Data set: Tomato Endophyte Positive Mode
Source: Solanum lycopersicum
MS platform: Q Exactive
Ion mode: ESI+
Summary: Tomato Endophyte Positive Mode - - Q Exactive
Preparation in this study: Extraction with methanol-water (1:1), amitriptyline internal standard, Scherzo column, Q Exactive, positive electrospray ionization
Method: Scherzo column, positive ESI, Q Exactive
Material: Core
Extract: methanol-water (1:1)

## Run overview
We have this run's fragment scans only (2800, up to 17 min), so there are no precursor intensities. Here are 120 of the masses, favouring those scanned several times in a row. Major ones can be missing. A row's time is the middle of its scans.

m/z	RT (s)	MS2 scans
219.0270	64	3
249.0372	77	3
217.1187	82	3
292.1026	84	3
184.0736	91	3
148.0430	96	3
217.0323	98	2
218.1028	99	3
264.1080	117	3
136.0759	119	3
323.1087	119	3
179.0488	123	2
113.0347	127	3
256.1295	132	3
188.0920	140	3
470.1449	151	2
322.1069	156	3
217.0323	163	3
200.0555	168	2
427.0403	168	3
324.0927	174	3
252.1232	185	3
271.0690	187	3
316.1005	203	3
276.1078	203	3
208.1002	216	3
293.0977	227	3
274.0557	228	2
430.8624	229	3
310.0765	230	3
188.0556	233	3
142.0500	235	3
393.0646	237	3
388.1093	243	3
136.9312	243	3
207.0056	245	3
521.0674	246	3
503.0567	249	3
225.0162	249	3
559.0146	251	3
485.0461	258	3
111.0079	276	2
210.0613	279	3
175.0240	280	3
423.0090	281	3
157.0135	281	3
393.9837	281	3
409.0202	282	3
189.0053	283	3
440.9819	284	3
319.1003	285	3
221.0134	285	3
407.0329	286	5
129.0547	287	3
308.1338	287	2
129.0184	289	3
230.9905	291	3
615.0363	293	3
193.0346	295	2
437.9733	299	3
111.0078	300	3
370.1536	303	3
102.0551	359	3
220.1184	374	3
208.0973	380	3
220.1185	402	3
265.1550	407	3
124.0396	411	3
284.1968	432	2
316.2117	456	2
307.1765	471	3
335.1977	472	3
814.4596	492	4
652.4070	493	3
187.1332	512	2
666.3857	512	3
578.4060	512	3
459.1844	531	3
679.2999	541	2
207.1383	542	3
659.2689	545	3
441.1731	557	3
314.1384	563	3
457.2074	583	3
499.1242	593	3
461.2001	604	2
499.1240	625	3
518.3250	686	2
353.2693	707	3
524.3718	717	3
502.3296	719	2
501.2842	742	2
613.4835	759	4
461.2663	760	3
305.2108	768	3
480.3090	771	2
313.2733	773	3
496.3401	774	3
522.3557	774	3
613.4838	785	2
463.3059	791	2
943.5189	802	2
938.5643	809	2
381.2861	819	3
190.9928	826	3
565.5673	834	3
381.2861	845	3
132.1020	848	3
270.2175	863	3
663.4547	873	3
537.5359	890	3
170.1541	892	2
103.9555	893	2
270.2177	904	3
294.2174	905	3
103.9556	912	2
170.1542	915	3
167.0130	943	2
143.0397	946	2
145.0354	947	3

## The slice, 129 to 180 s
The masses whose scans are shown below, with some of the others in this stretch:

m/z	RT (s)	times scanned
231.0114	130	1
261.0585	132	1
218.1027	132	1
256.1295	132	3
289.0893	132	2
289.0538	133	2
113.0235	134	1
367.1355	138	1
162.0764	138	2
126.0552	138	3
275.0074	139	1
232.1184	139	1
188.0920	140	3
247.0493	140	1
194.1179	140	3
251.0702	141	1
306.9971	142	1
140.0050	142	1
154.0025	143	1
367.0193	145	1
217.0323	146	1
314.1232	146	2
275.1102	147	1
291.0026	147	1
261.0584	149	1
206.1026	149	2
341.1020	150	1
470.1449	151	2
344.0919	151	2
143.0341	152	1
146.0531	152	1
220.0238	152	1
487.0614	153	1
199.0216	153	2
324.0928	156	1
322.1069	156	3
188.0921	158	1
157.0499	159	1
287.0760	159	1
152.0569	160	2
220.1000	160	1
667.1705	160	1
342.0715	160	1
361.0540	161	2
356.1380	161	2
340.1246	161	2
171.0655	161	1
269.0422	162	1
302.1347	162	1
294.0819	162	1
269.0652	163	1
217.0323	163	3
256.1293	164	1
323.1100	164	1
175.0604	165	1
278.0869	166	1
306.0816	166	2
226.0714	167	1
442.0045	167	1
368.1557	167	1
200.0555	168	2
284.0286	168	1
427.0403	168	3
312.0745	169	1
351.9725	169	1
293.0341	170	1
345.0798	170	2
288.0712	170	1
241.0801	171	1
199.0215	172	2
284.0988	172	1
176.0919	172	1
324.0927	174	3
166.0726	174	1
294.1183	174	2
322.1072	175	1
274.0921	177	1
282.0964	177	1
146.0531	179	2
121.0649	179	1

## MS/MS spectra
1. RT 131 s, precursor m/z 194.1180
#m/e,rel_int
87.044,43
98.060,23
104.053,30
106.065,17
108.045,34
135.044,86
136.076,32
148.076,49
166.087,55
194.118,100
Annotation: C11H16NO2+; most likely C11H15NO2 as [M+H]+. No structure assigned. (p = 0.84).
Peaks:
194.118 precursor
166.087 C9H12NO2+ loss of C2H4
148.076 C9H10NO+ loss of C2H6O
136.076 C8H10NO+ loss of C3H6O
135.044 C8H7O2+ loss of C3H9N
108.045 C6H6NO+ loss of C5H10O
106.065 C7H8N+ loss of C4H8O2
98.060 C5H8NO+ loss of C6H8O
87.044 C4H7O2+
Structure candidates, most likely first:
isoproterenol, CC(C)NCC(O)c1ccc(O)c(O)c1 as [M+H-H2O]+ (0.05)
2-phenyl-2-(propylamino)acetic acid, CCCNC(C(=O)O)c1ccccc1 as [M+H]+ (0.05)
2-phenyl-2-(propan-2-ylamino)acetic acid, CC(C)NC(C(=O)O)c1ccccc1 as [M+H]+ (0.03)
other (0.87)

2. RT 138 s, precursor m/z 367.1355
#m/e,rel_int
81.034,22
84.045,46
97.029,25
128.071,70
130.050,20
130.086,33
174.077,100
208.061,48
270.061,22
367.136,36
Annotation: C13H23N2O10+; most likely C13H22N2O10 as [M+H]+. No structure assigned. (p = 0.87).
Peaks:
367.136 precursor
270.061 C11H12NO7+
208.061 C10H10NO4+
174.077 C7H12NO4+
130.086 C6H12NO2+
130.050 C5H8NO3+
128.071 C6H10NO2+
97.029 C5H5O2+
84.045 C4H6NO+
81.034 C5H5O+
Structure candidates for C13H22N2O10 [M+H]+, most likely first:
O=C(CCC(NC(=O)C1OC(O)C(O)C(O)C1O)C(=O)O)NCCO (in silico) (0.13)
other (0.87)

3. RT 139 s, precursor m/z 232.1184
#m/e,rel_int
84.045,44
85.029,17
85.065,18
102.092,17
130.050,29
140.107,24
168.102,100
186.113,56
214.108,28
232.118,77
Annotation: C10H18NO5+; most likely C10H17NO5 as [M+H]+. No structure assigned. (p = 0.89).
Peaks:
232.118 precursor
214.108 C10H16NO4+ loss of H2O
186.113 C9H16NO3+ loss of CH2O2
168.102 C9H14NO2+ loss of CH2O2 + H2O
140.107 C8H14NO+ loss of C2H4O4
130.050 C5H8NO3+
102.092 C5H12NO+
85.065 C5H9O+
85.029 C4H5O2+
84.045 C4H6NO+

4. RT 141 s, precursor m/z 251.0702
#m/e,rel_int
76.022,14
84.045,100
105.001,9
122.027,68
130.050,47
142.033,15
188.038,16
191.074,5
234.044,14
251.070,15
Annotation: gamma-Glutamylcysteine, C8H14N2O5S, [M+H]+, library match (level 2). SMILES NC(CCC(=O)NC(CS)C(=O)O)C(=O)O.
Peaks:
251.070 precursor
234.044 C8H12NO5S+ loss of NH3
188.038 C7H10NO3S+ loss of CH5NO2
142.033 C6H8NOS+
130.050 C5H8NO3+ (*C(=O)CCC(N)C(=O)O)
122.027 C3H8NO2S+
105.001 C3H5O2S+
84.045 C4H6NO+
76.022 C2H6NS+

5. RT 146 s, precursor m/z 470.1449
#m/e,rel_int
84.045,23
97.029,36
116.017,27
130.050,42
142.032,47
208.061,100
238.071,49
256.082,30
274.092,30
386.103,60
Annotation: C16H28N3O11S+; most likely C16H27N3O11S as [M+H]+. No structure assigned. (p = 0.90). Likely class: Carboxylic acids and derivatives.
Peaks:
386.103 C15H20N3O7S+
274.092 C11H16NO7+
256.082 C11H14NO6+
238.071 C11H12NO5+
208.061 C10H10NO4+
142.032 C6H8NOS+
130.050 C5H8NO3+
116.017 C4H6NOS+
97.029 C5H5O2+
84.045 C4H6NO+
Structure candidates for C16H27N3O11S [M+H]+, most likely first:
O=C(O)CNC(=O)C(CS)NC(=O)CCC(NCC(=O)C(O)C(O)C(O)CO)C(=O)O (in silico) (0.07)
O=CC(NC(CCC(=O)NC(CS)C(=O)NCC(=O)O)C(=O)O)C(O)C(O)C(O)CO (in silico) (0.06)
other (0.87)

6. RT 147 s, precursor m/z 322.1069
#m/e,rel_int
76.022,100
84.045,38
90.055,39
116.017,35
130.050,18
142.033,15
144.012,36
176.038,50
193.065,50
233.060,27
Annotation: [M+H]+ of C11H19N3O6S; a weak lead is COC(=O)CNC(=O)C(CS)NC(=O)CCC(N)C(=O)O or something close to it. (p = 0.62).
Peaks:
233.060 C8H13N2O4S+ loss of C3H7NO2
193.065 C6H13N2O3S+
176.038 C6H10NO3S+
144.012 C5H6NO2S+
142.033 C6H8NOS+
130.050 C5H8NO3+
116.017 C4H6NOS+
90.055 C3H8NO2+
84.045 C4H6NO+
76.022 C2H6NS+

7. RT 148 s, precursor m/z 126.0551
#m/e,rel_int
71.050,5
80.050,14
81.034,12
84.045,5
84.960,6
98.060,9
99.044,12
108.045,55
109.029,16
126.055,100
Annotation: Composition C6H8NO2+; not identified further. (p = 0.99).
Peaks:
126.055 precursor
109.029 C6H5O2+ loss of NH3
108.045 C6H6NO+ loss of H2O
99.044 C5H7O2+ loss of HCN
98.060 C5H8NO+ loss of CO
84.045 C4H6NO+ loss of C2H2O
81.034 C5H5O+ loss of CH3NO
80.050 C5H6N+ loss of CH2O2
71.050 C4H7O+ loss of C2HNO

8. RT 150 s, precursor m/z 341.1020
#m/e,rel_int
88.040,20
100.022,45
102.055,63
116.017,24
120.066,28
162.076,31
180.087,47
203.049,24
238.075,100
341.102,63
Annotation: C11H21N2O8S+; most likely C11H20N2O8S as [M+H]+. No structure assigned. (p = 0.99).
Peaks:
341.102 precursor
238.075 C8H16NO5S+
203.049 C7H11N2O3S+
180.087 C6H14NO5+
162.076 C6H12NO4+
120.066 C4H10NO3+
116.017 C4H6NOS+
102.055 C4H8NO2+
100.022 C4H6NS+
88.040 C3H6NO2+
Structure candidates for C11H20N2O8S [M+H]+, most likely first:
O=C(O)CNC(=O)C(CS)NCC(=O)C(O)C(O)C(O)CO (in silico) (0.09)
O=C(O)CNC(=O)C1CSC(C(O)C(O)C(O)C(O)CO)N1 (in silico) (0.04)
other (0.87)

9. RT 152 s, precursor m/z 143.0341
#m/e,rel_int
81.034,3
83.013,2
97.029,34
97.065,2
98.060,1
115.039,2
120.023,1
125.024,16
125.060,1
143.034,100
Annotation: C6H7O4+; most likely C6H6O4 as [M+H]+. No structure assigned. (p = 0.73).
Peaks:
143.034 precursor
125.024 C6H5O3+ loss of H2O
115.039 C5H7O3+ loss of CO
97.029 C5H5O2+ loss of CH2O2
83.013 C4H3O2+ loss of C2H4O2
81.034 C5H5O+ loss of CH2O3

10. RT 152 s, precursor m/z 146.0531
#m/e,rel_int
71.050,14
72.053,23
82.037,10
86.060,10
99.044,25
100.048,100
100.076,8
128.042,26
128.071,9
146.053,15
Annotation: Composition C6H9O4+; not identified further. The selected precursor is its M+1 isotope peak.

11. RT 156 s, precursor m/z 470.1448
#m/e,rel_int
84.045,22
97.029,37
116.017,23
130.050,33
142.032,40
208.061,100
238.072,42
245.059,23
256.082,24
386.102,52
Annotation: C16H28N3O11S+; most likely C16H27N3O11S as [M+H]+. No structure assigned. (p = 0.89). Likely class: Carboxylic acids and derivatives.
Peaks:
386.102 C15H20N3O7S+
256.082 C11H14NO6+
245.059 C9H13N2O4S+
238.072 C11H12NO5+
208.061 C10H10NO4+
142.032 C6H8NOS+
130.050 C5H8NO3+
116.017 C4H6NOS+
97.029 C5H5O2+
84.045 C4H6NO+
Structure candidates for C16H27N3O11S [M+H]+, most likely first:
O=C(O)CNC(=O)C(CS)NC(=O)CCC(NCC(=O)C(O)C(O)C(O)CO)C(=O)O (in silico) (0.07)
O=CC(NC(CCC(=O)NC(CS)C(=O)NCC(=O)O)C(=O)O)C(O)C(O)C(O)CO (in silico) (0.06)
other (0.87)

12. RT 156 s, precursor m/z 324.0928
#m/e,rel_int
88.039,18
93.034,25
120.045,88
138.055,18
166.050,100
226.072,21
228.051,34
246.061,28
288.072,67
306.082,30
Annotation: Composition C11H18NO10+; not identified further. (p = 0.98).
Peaks:
306.082 C11H16NO9+ loss of H2O
288.072 C11H14NO8+ loss of 2 H2O
246.061 C9H12NO7+ loss of C2H6O3
228.051 C9H10NO6+
226.072 C10H12NO5+
166.050 C8H8NO3+
138.055 C7H8NO2+
120.045 C7H6NO+
93.034 C6H5O+
88.039 C3H6NO2+

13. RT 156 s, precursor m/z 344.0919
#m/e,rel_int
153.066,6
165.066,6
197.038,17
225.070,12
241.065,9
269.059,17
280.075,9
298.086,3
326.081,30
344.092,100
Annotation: C13H18N3O6S+; most likely C13H17N3O6S as [M+H]+. No structure assigned. (p = 0.72).
Peaks:
344.092 precursor
326.081 C13H16N3O5S+ loss of H2O
298.086 C12H16N3O4S+ loss of CH2O2
280.075 C12H14N3O3S+ loss of CH2O2 + H2O
269.059 C11H13N2O4S+ loss of C2H5NO2
241.065 C10H13N2O3S+
225.070 C10H13N2O2S+
197.038 C8H9N2O2S+
165.066 C8H9N2O2+
153.066 C7H9N2O2+

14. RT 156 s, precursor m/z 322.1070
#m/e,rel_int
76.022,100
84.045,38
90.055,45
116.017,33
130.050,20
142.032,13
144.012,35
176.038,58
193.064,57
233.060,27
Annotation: [M+H]+ of C11H19N3O6S; a weak lead is COC(=O)CNC(=O)C(CS)NC(=O)CCC(N)C(=O)O or something close to it. (p = 0.63).
Peaks:
233.060 C8H13N2O4S+ loss of C3H7NO2
193.064 C6H13N2O3S+
176.038 C6H10NO3S+
144.012 C5H6NO2S+
142.032 C6H8NOS+
130.050 C5H8NO3+
116.017 C4H6NOS+
90.055 C3H8NO2+
84.045 C4H6NO+
76.022 C2H6NS+

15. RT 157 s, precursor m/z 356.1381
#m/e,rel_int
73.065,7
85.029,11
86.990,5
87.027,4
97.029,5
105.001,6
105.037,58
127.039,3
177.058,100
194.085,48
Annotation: Neutral losses: C6H10O5 to 194.085. Ranked ion formulas (unconfirmed): C13H26NO8S+ 0.84. Under C13H26NO8S+: assigned ions: 194.085 C7H16NO3S+, 177.058 C7H13O3S+, 105.037 C4H9OS+, 105.001 C3H5O2S+, 97.029 C5H5O2+, 87.027 C4H7S+, 86.990 C3H3OS+, 85.029 C4H5O2+, 73.065 C4H9O+. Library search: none.

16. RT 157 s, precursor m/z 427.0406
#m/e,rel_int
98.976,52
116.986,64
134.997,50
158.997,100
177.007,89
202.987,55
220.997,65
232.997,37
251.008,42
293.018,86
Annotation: Neutral losses: C6H8O6 to 251.008. Ranked ion formulas (unconfirmed): C11H15N4O12S+ 0.12. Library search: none.

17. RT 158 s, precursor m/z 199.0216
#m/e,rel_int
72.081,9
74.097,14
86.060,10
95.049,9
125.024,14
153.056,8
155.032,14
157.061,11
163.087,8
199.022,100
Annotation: Neutral losses: CO2 to 155.032. No formula scored well. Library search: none.

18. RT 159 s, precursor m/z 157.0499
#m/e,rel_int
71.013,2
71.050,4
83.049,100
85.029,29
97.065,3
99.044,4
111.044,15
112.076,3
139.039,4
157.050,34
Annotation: Composition C7H9O4+; not identified further. (p = 1.00).
Peaks:
157.050 precursor
111.044 C6H7O2+ loss of CH2O2
85.029 C4H5O2+ loss of C3H4O2
83.049 C5H7O+ loss of C2H2O3

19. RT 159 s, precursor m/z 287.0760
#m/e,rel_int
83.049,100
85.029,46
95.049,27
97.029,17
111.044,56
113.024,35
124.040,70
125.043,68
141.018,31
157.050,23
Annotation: Ion formula probably C12H15O8+. (p = 0.78).
Peaks:
157.050 C7H9O4+
141.018 C6H5O4+
113.024 C5H5O3+
111.044 C6H7O2+
97.029 C5H5O2+
95.049 C6H7O+
85.029 C4H5O2+
83.049 C5H7O+

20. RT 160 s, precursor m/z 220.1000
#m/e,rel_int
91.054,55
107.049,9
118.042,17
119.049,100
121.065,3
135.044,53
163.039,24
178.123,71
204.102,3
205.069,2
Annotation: Ion formula probably C9H18NO3S+. (p = 0.88). Likely class: Carboxylic acids and derivatives. A better scan would help confirm this.
Peaks:
119.049 C8H7O+
118.042 C8H6O+•
107.049 C7H7O+
91.054 C7H7+

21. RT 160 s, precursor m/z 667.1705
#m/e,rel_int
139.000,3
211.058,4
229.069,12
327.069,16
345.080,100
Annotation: Ion formula probably C24H36NaO20+. This ion alone may not settle the call. (p = 0.74).
Peaks:
345.080 C12H18NaO10+
327.069 C12H16NaO9+
229.069 C8H14NaO6+
211.058 C8H12NaO5+

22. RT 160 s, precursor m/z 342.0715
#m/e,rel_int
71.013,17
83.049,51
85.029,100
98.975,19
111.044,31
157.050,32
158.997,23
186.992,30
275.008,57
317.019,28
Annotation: Low-mass fragments fit 111.044 C6H7O2+, 85.029 C4H5O2+, 83.049 C5H7O+, 71.013 C3H3O2+. No formula scored well. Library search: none.

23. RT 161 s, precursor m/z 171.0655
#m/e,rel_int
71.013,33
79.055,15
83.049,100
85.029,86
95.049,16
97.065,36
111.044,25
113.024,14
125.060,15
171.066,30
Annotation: Composition C8H11O4+; not identified further. (p = 1.00).
Peaks:
171.066 precursor
125.060 C7H9O2+ loss of CH2O2
113.024 C5H5O3+ loss of C3H6O
111.044 C6H7O2+ loss of C2H4O2
97.065 C6H9O+ loss of C2H2O3
95.049 C6H7O+ loss of C2H4O3
85.029 C4H5O2+ loss of C4H6O2
83.049 C5H7O+ loss of C3H4O3
79.055 C6H7+ loss of C2H4O4
71.013 C3H3O2+

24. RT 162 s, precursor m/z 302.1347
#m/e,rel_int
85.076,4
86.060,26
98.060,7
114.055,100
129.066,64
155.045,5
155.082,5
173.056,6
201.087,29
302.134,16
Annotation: Ranked ion formulas (unconfirmed): C12H20N3O6+ 0.76. Top candidate: [M+H]+ of C12H19N3O6. Under C12H20N3O6+: fragments: 201.087 C8H13N2O4+, 173.056 C6H9N2O4+, 155.082 C7H11N2O2+, 155.045 C6H7N2O3+, 129.066 C5H9N2O2+, 114.055 C5H8NO2+, 98.060 C5H8NO+, 86.060 C4H8NO+, 85.076 C4H9N2+. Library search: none.

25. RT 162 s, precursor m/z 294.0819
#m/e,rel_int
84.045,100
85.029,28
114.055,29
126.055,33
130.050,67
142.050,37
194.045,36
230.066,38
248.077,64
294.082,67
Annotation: Level 4: C10H15NO9 | [M+H]+.
Peaks:
294.082 precursor
248.077 C9H14NO7+ loss of CH2O2
230.066 C9H12NO6+ loss of CH2O2 + H2O
194.045 C9H8NO4+
142.050 C6H8NO3+
130.050 C5H8NO3+
126.055 C6H8NO2+
114.055 C5H8NO2+
85.029 C4H5O2+
84.045 C4H6NO+

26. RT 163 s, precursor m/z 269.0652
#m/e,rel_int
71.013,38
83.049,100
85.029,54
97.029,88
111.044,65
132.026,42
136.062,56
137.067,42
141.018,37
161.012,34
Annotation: Ion formula probably C12H13O7+. A better scan would help confirm this. (p = 0.83).
Peaks:
141.018 C6H5O4+
111.044 C6H7O2+
97.029 C5H5O2+
85.029 C4H5O2+
83.049 C5H7O+
71.013 C3H3O2+

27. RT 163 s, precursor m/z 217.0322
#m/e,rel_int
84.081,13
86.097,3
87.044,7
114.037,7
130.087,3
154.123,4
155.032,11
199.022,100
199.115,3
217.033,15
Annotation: Neutral losses: H2O to 199.022. Low-mass fragments fit 87.044 C4H7O2+. No formula scored well. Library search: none.

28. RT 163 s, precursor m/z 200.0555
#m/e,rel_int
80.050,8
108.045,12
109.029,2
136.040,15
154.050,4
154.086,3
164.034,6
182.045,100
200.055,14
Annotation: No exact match. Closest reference: 2,3,4-Trihydroxybenzoic acid, O=C(O)c1ccc(O)c(O)c1O ([M+H]+ 171.0288), shifted by +29.0265 (+CH3N). Formula C8H9NO5, [M+H]+. The scaffold is a hypothesis.
Peaks:
200.055 precursor
182.045 C8H8NO4+ loss of H2O
164.034 C8H6NO3+ loss of 2 H2O
154.050 C7H8NO3+ loss of CH2O2
136.040 C7H6NO2+ loss of CH2O2 + H2O
109.029 C6H5O2+ loss of C2H5NO3
108.045 C6H6NO+ loss of C2H4O4
80.050 C5H6N+

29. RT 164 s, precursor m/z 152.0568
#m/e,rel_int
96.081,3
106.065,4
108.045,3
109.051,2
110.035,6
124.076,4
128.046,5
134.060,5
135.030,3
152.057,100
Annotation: Composition C5H6N5O+; not identified further.

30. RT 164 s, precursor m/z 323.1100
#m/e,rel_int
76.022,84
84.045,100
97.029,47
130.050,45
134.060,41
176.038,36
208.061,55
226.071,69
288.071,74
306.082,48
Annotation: Ion formula probably C11H20N3O6S+. The selected precursor is its M+1 isotope peak. (p = 0.72)

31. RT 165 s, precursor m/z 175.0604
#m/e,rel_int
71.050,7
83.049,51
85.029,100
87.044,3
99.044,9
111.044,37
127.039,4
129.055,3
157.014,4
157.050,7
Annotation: Level 3: related to the [M+H-H2O]+ ion of Monomethyl glutaric acid, COC(=O)CCCC(=O)O, with +CH2O2 (+46.0055 Da). That gives C7H11O5+. Treat the relationship as a lead only.
Peaks:
157.050 C7H9O4+ loss of H2O
129.055 C6H9O3+ loss of CH2O2
127.039 C6H7O3+ loss of CH4O2
111.044 C6H7O2+ loss of CH2O2 + H2O
99.044 C5H7O2+ loss of C2H4O3
85.029 C4H5O2+ loss of C3H6O3
83.049 C5H7O+ loss of C2H4O4
71.050 C4H7O+

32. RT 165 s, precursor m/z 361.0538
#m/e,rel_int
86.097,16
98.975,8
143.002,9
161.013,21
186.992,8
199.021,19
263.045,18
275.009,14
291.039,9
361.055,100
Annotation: Low-mass fragments fit 86.097 C5H12N+. No formula scored well. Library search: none.

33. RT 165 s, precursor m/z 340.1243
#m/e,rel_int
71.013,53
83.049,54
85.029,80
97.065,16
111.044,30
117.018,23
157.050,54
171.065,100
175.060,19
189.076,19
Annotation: C12H22NO10+; most likely C12H18O10 as [M+NH4]+. No structure assigned. (p = 0.76).
Peaks:
189.076 C8H13O5+
175.060 C7H11O5+
171.065 C8H11O4+
157.050 C7H9O4+
117.018 C4H5O4+
111.044 C6H7O2+
97.065 C6H9O+
85.029 C4H5O2+
83.049 C5H7O+
71.013 C3H3O2+
Structure candidates for C12H18O10 [M+NH4]+, most likely first:
Lepidimoic acid, CC1OC(O)C(OC2OC(C(=O)O)=CC(O)C2O)C(O)C1O (0.17)
CC(O)C(O)C(O)C(C=O)OC1OC(C(=O)O)=CC(O)C1O (0.03)
other (0.80)

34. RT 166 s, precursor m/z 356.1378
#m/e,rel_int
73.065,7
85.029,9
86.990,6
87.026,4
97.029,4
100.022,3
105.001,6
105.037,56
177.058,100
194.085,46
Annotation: Neutral losses: C6H10O5 to 194.085. Ranked ion formulas (unconfirmed): C13H26NO8S+ 0.89. Under C13H26NO8S+: peaks explained: 194.085 C7H16NO3S+, 177.058 C7H13O3S+, 105.037 C4H9OS+, 105.001 C3H5O2S+, 97.029 C5H5O2+, 86.990 C3H3OS+, 85.029 C4H5O2+, 73.065 C4H9O+. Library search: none.

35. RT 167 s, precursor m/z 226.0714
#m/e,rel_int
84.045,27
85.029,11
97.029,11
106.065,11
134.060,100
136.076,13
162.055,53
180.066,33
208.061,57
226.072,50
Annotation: Composition C10H12NO5+; not identified further. (p = 1.00). Likely class: Carboxylic acids and derivatives.
Peaks:
226.072 precursor
208.061 C10H10NO4+ loss of H2O
180.066 C9H10NO3+ loss of CH2O2
162.055 C9H8NO2+ loss of CH2O2 + H2O
136.076 C8H10NO+ loss of C2H2O4
134.060 C8H8NO+ loss of C2H4O4
106.065 C7H8N+
97.029 C5H5O2+
85.029 C4H5O2+
84.045 C4H6NO+

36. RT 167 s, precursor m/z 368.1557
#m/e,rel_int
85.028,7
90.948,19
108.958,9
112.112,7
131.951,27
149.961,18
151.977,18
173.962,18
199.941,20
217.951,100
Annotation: Ion formula probably C14H26NO10+. This ion alone may not settle the call. Much of the strong signal is not assigned to this ion.

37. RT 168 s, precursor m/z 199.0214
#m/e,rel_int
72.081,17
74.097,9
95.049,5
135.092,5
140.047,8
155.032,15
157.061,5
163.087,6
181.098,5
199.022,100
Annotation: Neutral losses: CO2 to 155.032. No formula scored well. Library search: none.

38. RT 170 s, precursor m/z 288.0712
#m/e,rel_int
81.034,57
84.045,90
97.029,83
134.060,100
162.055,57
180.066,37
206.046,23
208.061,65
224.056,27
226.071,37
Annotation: The ion is best explained as C11H14NO8+.
Peaks:
226.071 C10H12NO5+ loss of CH2O3
224.056 C10H10NO5+ loss of CH2O2 + H2O
208.061 C10H10NO4+ loss of CH4O4
206.046 C10H8NO4+
180.066 C9H10NO3+
162.055 C9H8NO2+
134.060 C8H8NO+
97.029 C5H5O2+
84.045 C4H6NO+
81.034 C5H5O+

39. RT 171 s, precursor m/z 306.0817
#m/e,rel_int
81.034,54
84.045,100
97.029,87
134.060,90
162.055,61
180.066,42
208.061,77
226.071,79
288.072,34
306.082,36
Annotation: Ion formula probably C10H13N5NaO5+. This ion alone may not settle the call. (p = 0.73).
Peaks:
306.082 precursor
288.072 C10H11N5NaO4+ loss of H2O
134.060 C8H8NO+
97.029 C5H5O2+
84.045 C4H6NO+
81.034 C5H5O+

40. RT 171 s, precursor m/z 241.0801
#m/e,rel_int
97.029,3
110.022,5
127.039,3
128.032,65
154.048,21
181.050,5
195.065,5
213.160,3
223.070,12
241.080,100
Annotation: C8H14N2NaO5+; most likely C8H14N2O5 as [M+Na]+. No structure assigned. (p = 0.92).
Peaks:
241.080 precursor
223.070 C8H12N2NaO4+ loss of H2O
154.048 C5H9NNaO3+ loss of C3H5NO2
128.032 C3H7NNaO3+
127.039 C6H7O3+
110.022 C3H5NNaO2+
97.029 C5H5O2+

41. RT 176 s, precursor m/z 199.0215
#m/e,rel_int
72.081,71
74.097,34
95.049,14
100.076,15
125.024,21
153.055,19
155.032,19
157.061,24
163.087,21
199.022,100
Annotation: Neutral losses: CO2 to 155.032. No formula scored well. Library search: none.

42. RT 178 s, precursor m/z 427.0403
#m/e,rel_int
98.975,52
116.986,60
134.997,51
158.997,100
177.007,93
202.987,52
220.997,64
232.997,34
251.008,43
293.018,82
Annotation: Neutral losses: C6H8O6 to 251.008. Ranked ion formulas (unconfirmed): C11H15N4O12S+ 0.23. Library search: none.

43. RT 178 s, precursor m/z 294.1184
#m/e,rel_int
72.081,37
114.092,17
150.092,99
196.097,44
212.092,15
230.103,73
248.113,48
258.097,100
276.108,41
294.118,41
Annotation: C11H20NO8+; most likely C11H19NO8 as [M+H]+. No structure assigned. (p = 0.94).
Peaks:
294.118 precursor
276.108 C11H18NO7+ loss of H2O
258.097 C11H16NO6+ loss of 2 H2O
248.113 C10H18NO6+ loss of CH2O2
230.103 C10H16NO5+ loss of CH2O2 + H2O
212.092 C10H14NO4+
196.097 C10H14NO3+
150.092 C9H12NO+
114.092 C6H12NO+
72.081 C4H10N+
Structure candidates for C11H19NO8 [M+H]+, most likely first:
CC(C)C(NC(=O)C1OC(O)C(O)C(O)C1O)C(=O)O (in silico) (0.17)
CC(C)C(NC(=O)C(O)C(O)C(O)C(O)C=O)C(=O)O (in silico) (0.03)
other (0.80)

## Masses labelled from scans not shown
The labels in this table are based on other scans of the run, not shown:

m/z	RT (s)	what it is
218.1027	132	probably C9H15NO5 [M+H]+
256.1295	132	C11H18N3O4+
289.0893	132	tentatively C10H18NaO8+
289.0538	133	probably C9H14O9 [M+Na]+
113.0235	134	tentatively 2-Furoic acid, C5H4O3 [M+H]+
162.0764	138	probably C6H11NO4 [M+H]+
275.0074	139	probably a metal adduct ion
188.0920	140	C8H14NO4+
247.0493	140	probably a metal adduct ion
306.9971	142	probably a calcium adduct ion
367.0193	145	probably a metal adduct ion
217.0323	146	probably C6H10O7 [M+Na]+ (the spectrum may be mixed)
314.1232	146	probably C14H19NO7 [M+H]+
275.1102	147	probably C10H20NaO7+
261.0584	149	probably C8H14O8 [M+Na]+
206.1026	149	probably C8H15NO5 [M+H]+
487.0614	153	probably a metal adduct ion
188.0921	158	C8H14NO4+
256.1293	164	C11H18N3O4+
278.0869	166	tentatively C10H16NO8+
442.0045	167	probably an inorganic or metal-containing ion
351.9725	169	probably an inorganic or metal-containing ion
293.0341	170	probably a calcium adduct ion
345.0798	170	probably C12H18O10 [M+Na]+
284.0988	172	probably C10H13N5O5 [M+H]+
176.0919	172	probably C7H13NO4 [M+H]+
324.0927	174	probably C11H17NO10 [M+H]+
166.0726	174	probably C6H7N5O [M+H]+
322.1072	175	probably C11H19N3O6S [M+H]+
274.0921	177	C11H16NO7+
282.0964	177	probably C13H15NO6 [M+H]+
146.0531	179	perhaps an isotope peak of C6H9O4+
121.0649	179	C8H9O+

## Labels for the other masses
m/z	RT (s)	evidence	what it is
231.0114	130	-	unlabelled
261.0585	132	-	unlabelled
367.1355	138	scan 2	probably C13H22N2O10 [M+H]+
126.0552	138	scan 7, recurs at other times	C6H8NO2+ (perhaps background, or a peak's tail)
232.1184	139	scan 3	probably C10H17NO5 [M+H]+
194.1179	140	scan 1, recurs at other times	probably C11H15NO2 [M+H]+ (perhaps background, or a peak's tail)
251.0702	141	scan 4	putatively gamma-Glutamylcysteine, C8H14N2O5S [M+H]+
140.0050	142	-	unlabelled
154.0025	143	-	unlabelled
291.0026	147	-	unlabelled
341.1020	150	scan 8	probably C11H20N2O8S [M+H]+
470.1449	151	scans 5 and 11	probably C16H27N3O11S [M+H]+
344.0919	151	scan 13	probably C13H17N3O6S [M+H]+
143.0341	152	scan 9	probably C6H6O4 [M+H]+
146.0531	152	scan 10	perhaps an isotope peak of C6H9O4+
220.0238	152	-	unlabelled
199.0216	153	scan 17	unlabelled
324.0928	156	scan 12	C11H18NO10+
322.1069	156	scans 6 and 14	tentatively COC(=O)CNC(=O)C(CS)NC(=O)CCC(N)C(=O)O or an isomer, C11H19N3O6S [M+H]+
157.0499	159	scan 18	C7H9O4+
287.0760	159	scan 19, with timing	probably [M+H-2H2O]+ of the molecule that gives 340.1246 (C12H18O10)
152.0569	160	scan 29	probably C5H6N5O+
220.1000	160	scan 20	tentatively C9H18NO3S+
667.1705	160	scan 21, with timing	probably [2M+Na]+ of the molecule that gives 340.1246 (C12H18O10)
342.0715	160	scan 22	unlabelled
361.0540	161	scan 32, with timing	probably [M+K]+ of the molecule that gives 340.1246 (C12H18O10)
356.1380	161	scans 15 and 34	unlabelled
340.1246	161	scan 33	probably C12H18O10 [M+NH4]+
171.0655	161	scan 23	C8H11O4+
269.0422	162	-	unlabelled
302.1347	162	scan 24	unlabelled
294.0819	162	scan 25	probably C10H15NO9 [M+H]+
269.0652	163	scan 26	tentatively C12H13O7+
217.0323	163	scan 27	unlabelled
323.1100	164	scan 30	perhaps an isotope peak of C11H20N3O6S+
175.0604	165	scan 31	C7H11O5+
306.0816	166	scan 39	tentatively C10H13N5NaO5+
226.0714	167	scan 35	C10H12NO5+
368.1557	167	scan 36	tentatively C14H26NO10+ (the spectrum may be mixed)
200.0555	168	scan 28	probably C8H9NO5 [M+H]+
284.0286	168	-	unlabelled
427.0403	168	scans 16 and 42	unlabelled
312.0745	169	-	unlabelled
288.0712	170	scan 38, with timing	probably [M+H-2H2O]+ of the molecule that gives 324.0927 (C11H17NO10)
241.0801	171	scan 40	probably C8H14N2O5 [M+Na]+
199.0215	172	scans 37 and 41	unlabelled
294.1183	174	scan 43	probably C11H19NO8 [M+H]+

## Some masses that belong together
- At 161 s, 4 masses probably come from one molecule, C12H18O10: 340.1246 [M+NH4]+, 361.0540 [M+K]+, 287.0760 [M+H-2H2O]+ and 667.1705 [2M+Na]+.
- At 174 s, 2 masses probably come from one molecule, C11H17NO10: 324.0927 [M+H]+ and 288.0712 [M+H-2H2O]+.